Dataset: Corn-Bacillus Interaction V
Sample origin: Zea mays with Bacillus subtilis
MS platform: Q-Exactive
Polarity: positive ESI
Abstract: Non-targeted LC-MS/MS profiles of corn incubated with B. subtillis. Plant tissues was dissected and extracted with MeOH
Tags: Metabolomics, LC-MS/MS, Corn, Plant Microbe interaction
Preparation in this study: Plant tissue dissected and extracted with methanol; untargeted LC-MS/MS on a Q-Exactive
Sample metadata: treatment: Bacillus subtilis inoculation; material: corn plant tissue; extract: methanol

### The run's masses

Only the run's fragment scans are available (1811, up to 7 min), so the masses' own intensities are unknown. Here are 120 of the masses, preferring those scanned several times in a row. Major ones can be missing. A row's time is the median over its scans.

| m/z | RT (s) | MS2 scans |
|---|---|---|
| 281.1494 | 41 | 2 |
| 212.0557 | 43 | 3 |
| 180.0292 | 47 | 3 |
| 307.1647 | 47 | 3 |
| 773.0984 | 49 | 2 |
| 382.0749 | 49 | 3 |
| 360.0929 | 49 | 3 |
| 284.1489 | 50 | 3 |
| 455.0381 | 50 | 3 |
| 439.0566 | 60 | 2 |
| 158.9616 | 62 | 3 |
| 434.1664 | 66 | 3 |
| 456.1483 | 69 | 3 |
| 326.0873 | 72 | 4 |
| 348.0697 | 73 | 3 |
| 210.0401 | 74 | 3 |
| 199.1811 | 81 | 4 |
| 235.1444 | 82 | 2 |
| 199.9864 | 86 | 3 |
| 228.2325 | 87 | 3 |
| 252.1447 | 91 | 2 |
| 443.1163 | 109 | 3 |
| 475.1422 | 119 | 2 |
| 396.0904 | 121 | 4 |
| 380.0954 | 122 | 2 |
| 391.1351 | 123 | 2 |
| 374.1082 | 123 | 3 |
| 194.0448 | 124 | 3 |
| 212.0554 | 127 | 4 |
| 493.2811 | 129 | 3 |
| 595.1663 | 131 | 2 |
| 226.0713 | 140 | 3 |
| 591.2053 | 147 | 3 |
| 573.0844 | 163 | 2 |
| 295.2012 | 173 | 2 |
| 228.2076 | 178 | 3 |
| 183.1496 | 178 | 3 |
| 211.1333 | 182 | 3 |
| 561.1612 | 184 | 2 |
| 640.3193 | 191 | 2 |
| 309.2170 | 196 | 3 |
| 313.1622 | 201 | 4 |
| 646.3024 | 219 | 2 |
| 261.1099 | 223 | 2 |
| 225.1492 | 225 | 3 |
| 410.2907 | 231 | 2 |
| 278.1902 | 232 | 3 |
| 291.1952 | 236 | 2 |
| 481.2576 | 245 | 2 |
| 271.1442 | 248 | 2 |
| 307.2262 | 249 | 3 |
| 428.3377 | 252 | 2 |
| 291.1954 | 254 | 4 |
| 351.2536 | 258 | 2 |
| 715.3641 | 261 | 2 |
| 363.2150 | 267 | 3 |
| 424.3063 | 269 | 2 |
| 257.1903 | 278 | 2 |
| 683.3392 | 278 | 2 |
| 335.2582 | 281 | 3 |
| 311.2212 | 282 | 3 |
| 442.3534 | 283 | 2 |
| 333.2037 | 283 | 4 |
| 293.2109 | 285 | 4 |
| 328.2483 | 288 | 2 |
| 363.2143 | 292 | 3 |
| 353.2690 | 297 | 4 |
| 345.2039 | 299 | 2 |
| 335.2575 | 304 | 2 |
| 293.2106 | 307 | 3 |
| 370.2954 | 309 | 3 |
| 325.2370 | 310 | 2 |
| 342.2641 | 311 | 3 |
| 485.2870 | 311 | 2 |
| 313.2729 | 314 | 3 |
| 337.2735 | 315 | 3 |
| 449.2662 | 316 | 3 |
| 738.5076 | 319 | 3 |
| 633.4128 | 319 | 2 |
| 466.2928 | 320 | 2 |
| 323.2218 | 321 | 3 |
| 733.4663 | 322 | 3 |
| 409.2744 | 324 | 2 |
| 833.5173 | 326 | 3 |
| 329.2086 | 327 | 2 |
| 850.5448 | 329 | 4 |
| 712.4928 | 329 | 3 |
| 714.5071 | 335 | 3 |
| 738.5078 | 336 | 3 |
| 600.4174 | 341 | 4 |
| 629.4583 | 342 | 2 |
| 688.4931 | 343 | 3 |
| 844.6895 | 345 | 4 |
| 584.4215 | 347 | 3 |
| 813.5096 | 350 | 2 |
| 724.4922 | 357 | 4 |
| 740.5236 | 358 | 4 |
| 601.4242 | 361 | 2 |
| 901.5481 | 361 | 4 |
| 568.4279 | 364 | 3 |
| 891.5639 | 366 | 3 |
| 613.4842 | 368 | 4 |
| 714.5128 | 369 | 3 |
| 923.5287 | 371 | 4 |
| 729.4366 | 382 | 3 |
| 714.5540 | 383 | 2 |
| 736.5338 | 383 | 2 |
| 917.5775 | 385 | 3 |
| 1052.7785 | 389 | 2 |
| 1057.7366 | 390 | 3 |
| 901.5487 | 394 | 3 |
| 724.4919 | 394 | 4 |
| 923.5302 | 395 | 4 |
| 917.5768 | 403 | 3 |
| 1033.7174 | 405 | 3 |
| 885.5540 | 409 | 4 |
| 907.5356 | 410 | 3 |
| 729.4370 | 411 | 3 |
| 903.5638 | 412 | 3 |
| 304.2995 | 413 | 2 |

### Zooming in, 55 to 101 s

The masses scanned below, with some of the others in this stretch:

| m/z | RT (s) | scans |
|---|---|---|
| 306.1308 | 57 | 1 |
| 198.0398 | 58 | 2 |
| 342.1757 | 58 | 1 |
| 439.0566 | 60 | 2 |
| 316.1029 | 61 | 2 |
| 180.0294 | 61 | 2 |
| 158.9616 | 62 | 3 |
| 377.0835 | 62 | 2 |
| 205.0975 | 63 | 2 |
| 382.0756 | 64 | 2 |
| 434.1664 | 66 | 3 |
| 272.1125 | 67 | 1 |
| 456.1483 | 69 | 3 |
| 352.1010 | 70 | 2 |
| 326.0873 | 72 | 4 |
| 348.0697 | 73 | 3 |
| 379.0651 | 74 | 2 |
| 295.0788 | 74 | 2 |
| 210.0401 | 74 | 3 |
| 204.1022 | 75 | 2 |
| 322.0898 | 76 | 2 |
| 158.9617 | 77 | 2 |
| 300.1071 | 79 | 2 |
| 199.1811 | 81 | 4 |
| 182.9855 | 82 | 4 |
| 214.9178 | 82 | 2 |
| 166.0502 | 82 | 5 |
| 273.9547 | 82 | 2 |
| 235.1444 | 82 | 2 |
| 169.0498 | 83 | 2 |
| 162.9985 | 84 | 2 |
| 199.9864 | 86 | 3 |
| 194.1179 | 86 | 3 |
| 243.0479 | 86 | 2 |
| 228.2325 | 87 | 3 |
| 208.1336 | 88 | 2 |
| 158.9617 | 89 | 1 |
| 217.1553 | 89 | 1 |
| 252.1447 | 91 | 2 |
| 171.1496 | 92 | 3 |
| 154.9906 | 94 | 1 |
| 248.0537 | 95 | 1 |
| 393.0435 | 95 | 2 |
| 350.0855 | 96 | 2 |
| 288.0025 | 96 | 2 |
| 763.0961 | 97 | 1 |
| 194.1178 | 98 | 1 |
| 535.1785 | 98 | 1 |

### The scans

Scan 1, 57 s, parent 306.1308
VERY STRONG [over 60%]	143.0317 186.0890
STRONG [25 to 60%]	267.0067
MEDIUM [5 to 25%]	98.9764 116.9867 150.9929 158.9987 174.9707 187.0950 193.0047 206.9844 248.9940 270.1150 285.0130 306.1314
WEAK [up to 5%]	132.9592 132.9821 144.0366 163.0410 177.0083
Likely formula C14H21NO5 ([M+Na]+, ion C14H21NNaO5+). Estimated probability 0.96.
Peaks: 306.1314: C14H21NNaO5+ precursor; 186.0890: C10H13NNaO+; 143.0317: C4H8NaO4+
Possible structures for C14H21NO5 [M+Na]+ (probability): 3,4,5,6-tetrahydroxy-2-(2-phenylethylamino)hexanal, O=CC(NCCc1ccccc1)C(O)C(O)C(O)CO (0.18); something else (0.82)

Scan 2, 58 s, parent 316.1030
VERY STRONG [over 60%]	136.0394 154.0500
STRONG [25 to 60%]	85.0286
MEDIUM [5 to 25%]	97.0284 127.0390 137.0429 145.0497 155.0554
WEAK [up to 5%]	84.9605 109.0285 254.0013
Ion formula C13H18NO8+; adduct and structure open. Estimated probability 1.00.
Peaks: 154.0500: C7H8NO3+; 145.0497: C6H9O4+; 136.0394: C7H6NO2+; 127.0390: C6H7O3+; 109.0285: C6H5O2+; 97.0284: C5H5O2+; 85.0286: C4H5O2+

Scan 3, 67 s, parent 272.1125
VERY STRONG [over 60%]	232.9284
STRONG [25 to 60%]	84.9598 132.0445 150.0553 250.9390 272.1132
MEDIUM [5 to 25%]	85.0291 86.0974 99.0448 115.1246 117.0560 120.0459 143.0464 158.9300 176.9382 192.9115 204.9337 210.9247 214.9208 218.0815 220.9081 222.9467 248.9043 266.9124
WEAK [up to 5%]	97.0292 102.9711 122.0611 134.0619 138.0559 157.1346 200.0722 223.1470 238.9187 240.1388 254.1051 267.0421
Tentative composition C12H18NO6+. The call may need more than this one scan. Much of the strong signal is not assigned to this ion.

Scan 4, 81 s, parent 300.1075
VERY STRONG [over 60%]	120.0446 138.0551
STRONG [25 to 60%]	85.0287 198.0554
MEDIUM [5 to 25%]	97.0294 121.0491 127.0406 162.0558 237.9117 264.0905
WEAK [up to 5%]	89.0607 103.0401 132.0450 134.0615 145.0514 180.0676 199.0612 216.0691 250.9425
Likely formula C13H17NO7 ([M+H]+, ion C13H18NO7+). Estimated probability 0.96.
Peaks: 198.0554: C12H8NO2+; 162.0558: C9H8NO2+; 138.0551: C7H8NO2+; 132.0450: C8H6NO+; 120.0446: C7H6NO+; 97.0294: C5H5O2+; 89.0607: C4H9O2+; 85.0287: C4H5O2+
Possible structures for C13H17NO7 [M+H]+ (probability): anthraniloyl-O-glucose, Nc1ccccc1C(=O)OC1OC(CO)C(O)C(O)C1O (0.12); O=C(O)c1ccccc1NC1OC(CO)C(O)C(O)C1O (0.09); something else (0.79)

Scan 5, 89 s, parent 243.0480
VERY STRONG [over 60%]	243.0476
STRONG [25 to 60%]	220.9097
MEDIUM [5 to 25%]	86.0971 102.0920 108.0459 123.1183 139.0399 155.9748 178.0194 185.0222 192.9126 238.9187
No confident formula. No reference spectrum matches.

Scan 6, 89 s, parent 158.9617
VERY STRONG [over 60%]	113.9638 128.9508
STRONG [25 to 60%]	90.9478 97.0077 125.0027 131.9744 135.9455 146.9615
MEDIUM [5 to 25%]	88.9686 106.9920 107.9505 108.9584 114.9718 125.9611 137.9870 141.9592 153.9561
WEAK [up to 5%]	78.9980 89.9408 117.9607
Reads as salt cluster ion. Estimated probability 0.80.

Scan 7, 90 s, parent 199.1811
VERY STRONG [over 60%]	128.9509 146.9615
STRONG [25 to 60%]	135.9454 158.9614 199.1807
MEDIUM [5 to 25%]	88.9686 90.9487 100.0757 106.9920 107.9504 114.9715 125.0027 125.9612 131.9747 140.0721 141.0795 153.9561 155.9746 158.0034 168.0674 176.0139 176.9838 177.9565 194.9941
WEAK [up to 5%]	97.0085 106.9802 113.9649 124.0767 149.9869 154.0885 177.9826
Tentative composition C11H23N2O+. The call may need more than this one scan. Much of the strong signal is not assigned to this ion.

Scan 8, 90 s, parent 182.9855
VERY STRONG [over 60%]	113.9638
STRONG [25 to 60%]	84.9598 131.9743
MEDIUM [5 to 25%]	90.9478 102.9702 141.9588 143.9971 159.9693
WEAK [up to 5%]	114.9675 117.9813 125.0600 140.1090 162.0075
Reads as inorganic or metal-containing ion. Estimated probability 0.80.

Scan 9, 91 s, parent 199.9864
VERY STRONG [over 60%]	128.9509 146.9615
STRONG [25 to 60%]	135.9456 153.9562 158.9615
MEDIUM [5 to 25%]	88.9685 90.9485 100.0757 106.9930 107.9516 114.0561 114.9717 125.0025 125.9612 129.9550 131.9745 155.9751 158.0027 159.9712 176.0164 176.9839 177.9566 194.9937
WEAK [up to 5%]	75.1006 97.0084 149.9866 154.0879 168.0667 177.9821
Reads as inorganic or metal-containing ion. Estimated probability 0.80.

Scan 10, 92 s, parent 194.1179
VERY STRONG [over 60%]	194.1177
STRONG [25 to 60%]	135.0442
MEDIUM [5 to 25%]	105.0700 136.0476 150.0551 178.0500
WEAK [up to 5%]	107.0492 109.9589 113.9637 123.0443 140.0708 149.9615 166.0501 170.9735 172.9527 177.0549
Likely formula C11H15NO2 ([M+H]+, ion C11H16NO2+). Estimated probability 0.72.
Peaks: 194.1177: C11H16NO2+ precursor; 150.0551: C8H8NO2+; 140.0708: C7H10NO2+; 135.0442: C8H7O2+; 107.0492: C7H7O+; 105.0700: C8H9+

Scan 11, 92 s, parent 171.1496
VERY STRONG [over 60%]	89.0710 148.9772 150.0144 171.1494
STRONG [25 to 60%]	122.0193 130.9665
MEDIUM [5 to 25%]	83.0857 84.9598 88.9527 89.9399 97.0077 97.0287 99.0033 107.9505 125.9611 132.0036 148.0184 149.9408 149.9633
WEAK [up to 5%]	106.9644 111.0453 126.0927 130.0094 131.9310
Tentative composition C9H19N2O+. May be an in-source fragment. Much of the strong signal is not assigned to this ion.

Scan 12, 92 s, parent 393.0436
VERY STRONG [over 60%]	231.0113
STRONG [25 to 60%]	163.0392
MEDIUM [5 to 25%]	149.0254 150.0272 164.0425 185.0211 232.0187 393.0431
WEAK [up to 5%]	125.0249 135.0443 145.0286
[M+Na]+ of C15H14O11; best candidate, uncertain: 2-O-Caffeoylhydroxycitric acid, O=C(O)CC(O)(C(=O)O)C(OC(=O)C=Cc1ccc(O)c(O)c1)C(=O)O. Estimated probability 0.59.
Peaks: 393.0431: C15H14NaO11+ precursor; 231.0113: C6H8NaO8+; 185.0211: C9H6NaO3+; 163.0392: C9H7O3+; 145.0286: C9H5O2+; 135.0443: C8H7O2+
Possible structures for C15H14O11 [M+Na]+ (probability): 2-O-Caffeoylhydroxycitric acid, O=C(O)CC(O)(C(=O)O)C(OC(=O)C=Cc1ccc(O)c(O)c1)C(=O)O (0.59); something else (0.41)

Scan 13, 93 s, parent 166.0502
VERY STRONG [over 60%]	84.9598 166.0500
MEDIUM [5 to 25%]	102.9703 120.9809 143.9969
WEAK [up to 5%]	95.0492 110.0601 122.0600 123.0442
Likely calcium adduct ion: CaC2H12N3O3+. Estimated probability 0.59.

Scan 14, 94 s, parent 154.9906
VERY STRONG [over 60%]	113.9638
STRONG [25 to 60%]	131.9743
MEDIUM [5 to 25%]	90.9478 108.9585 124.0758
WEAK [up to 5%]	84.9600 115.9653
Reads as inorganic or metal-containing ion. Estimated probability 0.80.

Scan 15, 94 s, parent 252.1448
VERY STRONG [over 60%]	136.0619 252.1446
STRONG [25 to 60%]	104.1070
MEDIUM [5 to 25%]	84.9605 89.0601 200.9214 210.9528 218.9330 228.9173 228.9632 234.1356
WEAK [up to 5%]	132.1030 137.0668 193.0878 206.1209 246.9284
Tentative composition C10H22NO6+. This ion alone may not settle the call.

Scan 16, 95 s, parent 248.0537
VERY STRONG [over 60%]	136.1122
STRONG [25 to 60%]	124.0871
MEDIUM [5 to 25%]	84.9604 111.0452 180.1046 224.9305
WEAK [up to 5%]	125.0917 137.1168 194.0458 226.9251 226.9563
Tentative composition C10H11NNaO5+. This ion alone may not settle the call. Much of the strong signal is not assigned to this ion.

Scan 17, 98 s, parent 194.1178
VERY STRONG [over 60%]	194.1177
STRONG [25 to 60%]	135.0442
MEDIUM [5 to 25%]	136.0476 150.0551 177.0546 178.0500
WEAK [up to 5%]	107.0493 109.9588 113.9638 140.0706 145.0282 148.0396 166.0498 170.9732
Likely formula C11H15NO2 ([M+H]+, ion C11H16NO2+). Estimated probability 0.72.
Peaks: 194.1177: C11H16NO2+ precursor; 150.0551: C8H8NO2+; 135.0442: C8H7O2+; 107.0493: C7H7O+

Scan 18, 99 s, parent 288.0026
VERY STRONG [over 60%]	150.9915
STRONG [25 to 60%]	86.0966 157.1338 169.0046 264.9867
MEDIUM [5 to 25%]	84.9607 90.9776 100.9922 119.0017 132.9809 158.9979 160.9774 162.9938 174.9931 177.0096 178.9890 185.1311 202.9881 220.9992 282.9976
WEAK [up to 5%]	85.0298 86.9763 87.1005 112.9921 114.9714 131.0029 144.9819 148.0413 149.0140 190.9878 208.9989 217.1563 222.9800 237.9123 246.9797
Likely calcium adduct ion: CaC9H9N2O5Na+. Estimated probability 0.73.

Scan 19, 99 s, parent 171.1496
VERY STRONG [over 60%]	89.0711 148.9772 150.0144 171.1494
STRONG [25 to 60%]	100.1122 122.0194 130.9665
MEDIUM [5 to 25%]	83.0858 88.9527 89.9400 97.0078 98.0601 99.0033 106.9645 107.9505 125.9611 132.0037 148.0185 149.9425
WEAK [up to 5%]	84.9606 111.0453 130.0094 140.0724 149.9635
Tentative composition C9H19N2O+. The call may need more than this one scan. Much of the strong signal is not assigned to this ion.

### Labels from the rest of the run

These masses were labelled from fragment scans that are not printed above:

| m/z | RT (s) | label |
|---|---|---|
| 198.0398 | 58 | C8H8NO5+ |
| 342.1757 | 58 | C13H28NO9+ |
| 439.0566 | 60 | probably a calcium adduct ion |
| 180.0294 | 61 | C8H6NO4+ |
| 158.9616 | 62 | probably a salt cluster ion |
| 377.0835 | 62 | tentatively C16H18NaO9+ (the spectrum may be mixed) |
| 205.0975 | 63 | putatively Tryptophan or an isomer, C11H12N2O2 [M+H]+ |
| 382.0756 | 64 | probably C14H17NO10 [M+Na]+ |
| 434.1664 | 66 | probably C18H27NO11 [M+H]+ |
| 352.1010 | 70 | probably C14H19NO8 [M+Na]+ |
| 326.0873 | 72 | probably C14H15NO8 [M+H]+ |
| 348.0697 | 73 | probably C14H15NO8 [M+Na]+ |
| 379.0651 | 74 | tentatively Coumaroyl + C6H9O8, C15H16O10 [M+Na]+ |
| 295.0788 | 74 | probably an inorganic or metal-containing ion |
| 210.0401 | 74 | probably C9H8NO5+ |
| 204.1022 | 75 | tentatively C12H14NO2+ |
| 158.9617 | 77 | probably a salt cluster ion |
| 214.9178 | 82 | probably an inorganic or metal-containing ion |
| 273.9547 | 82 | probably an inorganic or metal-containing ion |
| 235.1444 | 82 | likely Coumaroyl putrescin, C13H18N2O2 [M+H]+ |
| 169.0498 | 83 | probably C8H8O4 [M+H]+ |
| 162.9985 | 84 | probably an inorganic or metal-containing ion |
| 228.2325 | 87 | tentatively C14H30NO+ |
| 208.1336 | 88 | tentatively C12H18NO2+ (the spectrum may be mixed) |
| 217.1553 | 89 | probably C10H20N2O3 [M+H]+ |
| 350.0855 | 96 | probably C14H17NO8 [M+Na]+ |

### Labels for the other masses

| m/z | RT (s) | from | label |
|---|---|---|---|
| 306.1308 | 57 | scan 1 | probably C14H21NO5 [M+Na]+ |
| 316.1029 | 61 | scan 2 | C13H18NO8+ |
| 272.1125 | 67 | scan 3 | tentatively C12H18NO6+ (the spectrum may be mixed) |
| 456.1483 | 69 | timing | probably [M+Na]+ of the molecule that gives 434.1664 (C18H27NO11) |
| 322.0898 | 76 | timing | probably [M+Na]+ of the molecule that gives 300.1071 (C13H17NO7) |
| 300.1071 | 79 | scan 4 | probably C13H17NO7 [M+H]+ |
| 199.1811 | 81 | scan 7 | tentatively C11H23N2O+ (the spectrum may be mixed) |
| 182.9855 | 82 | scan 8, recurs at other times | probably an inorganic or metal-containing ion (perhaps background, or a peak's tail) |
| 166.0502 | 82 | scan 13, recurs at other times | probably a calcium adduct ion (perhaps background, or a peak's tail) |
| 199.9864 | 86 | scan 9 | probably an inorganic or metal-containing ion |
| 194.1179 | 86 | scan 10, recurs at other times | probably C11H15NO2 [M+H]+ (perhaps background, or a peak's tail) |
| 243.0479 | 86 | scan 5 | unlabelled |
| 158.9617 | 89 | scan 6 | probably a salt cluster ion |
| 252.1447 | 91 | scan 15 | tentatively C10H22NO6+ |
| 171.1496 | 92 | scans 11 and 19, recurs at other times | tentatively C9H19N2O+ (the spectrum may be mixed) (perhaps background, or a peak's tail) |
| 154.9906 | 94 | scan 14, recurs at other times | probably an inorganic or metal-containing ion (perhaps background, or a peak's tail) |
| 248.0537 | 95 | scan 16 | tentatively C10H11NNaO5+ (the spectrum may be mixed) |
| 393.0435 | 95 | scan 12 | tentatively 2-O-Caffeoylhydroxycitric acid, C15H14O11 [M+Na]+ |
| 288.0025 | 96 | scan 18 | probably a calcium adduct ion |
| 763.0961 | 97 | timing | probably [2M+Na]+ of the molecule that gives 393.0435 (tentatively 2-O-Caffeoylhydroxycitric acid) |
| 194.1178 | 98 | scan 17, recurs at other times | probably C11H15NO2 [M+H]+ (perhaps background, or a peak's tail) |
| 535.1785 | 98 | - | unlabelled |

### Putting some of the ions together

- At 66 s, 2 masses probably come from one molecule, C18H27NO11: 434.1664 [M+H]+ and 456.1483 [M+Na]+.
- At 79 s, 2 masses probably come from one molecule, C13H17NO7: 300.1071 [M+H]+ and 322.0898 [M+Na]+.
- At 95 s, 2 masses probably come from one molecule, tentatively 2-O-Caffeoylhydroxycitric acid (C15H14O11): 393.0435 [M+Na]+ and 763.0961 [2M+Na]+.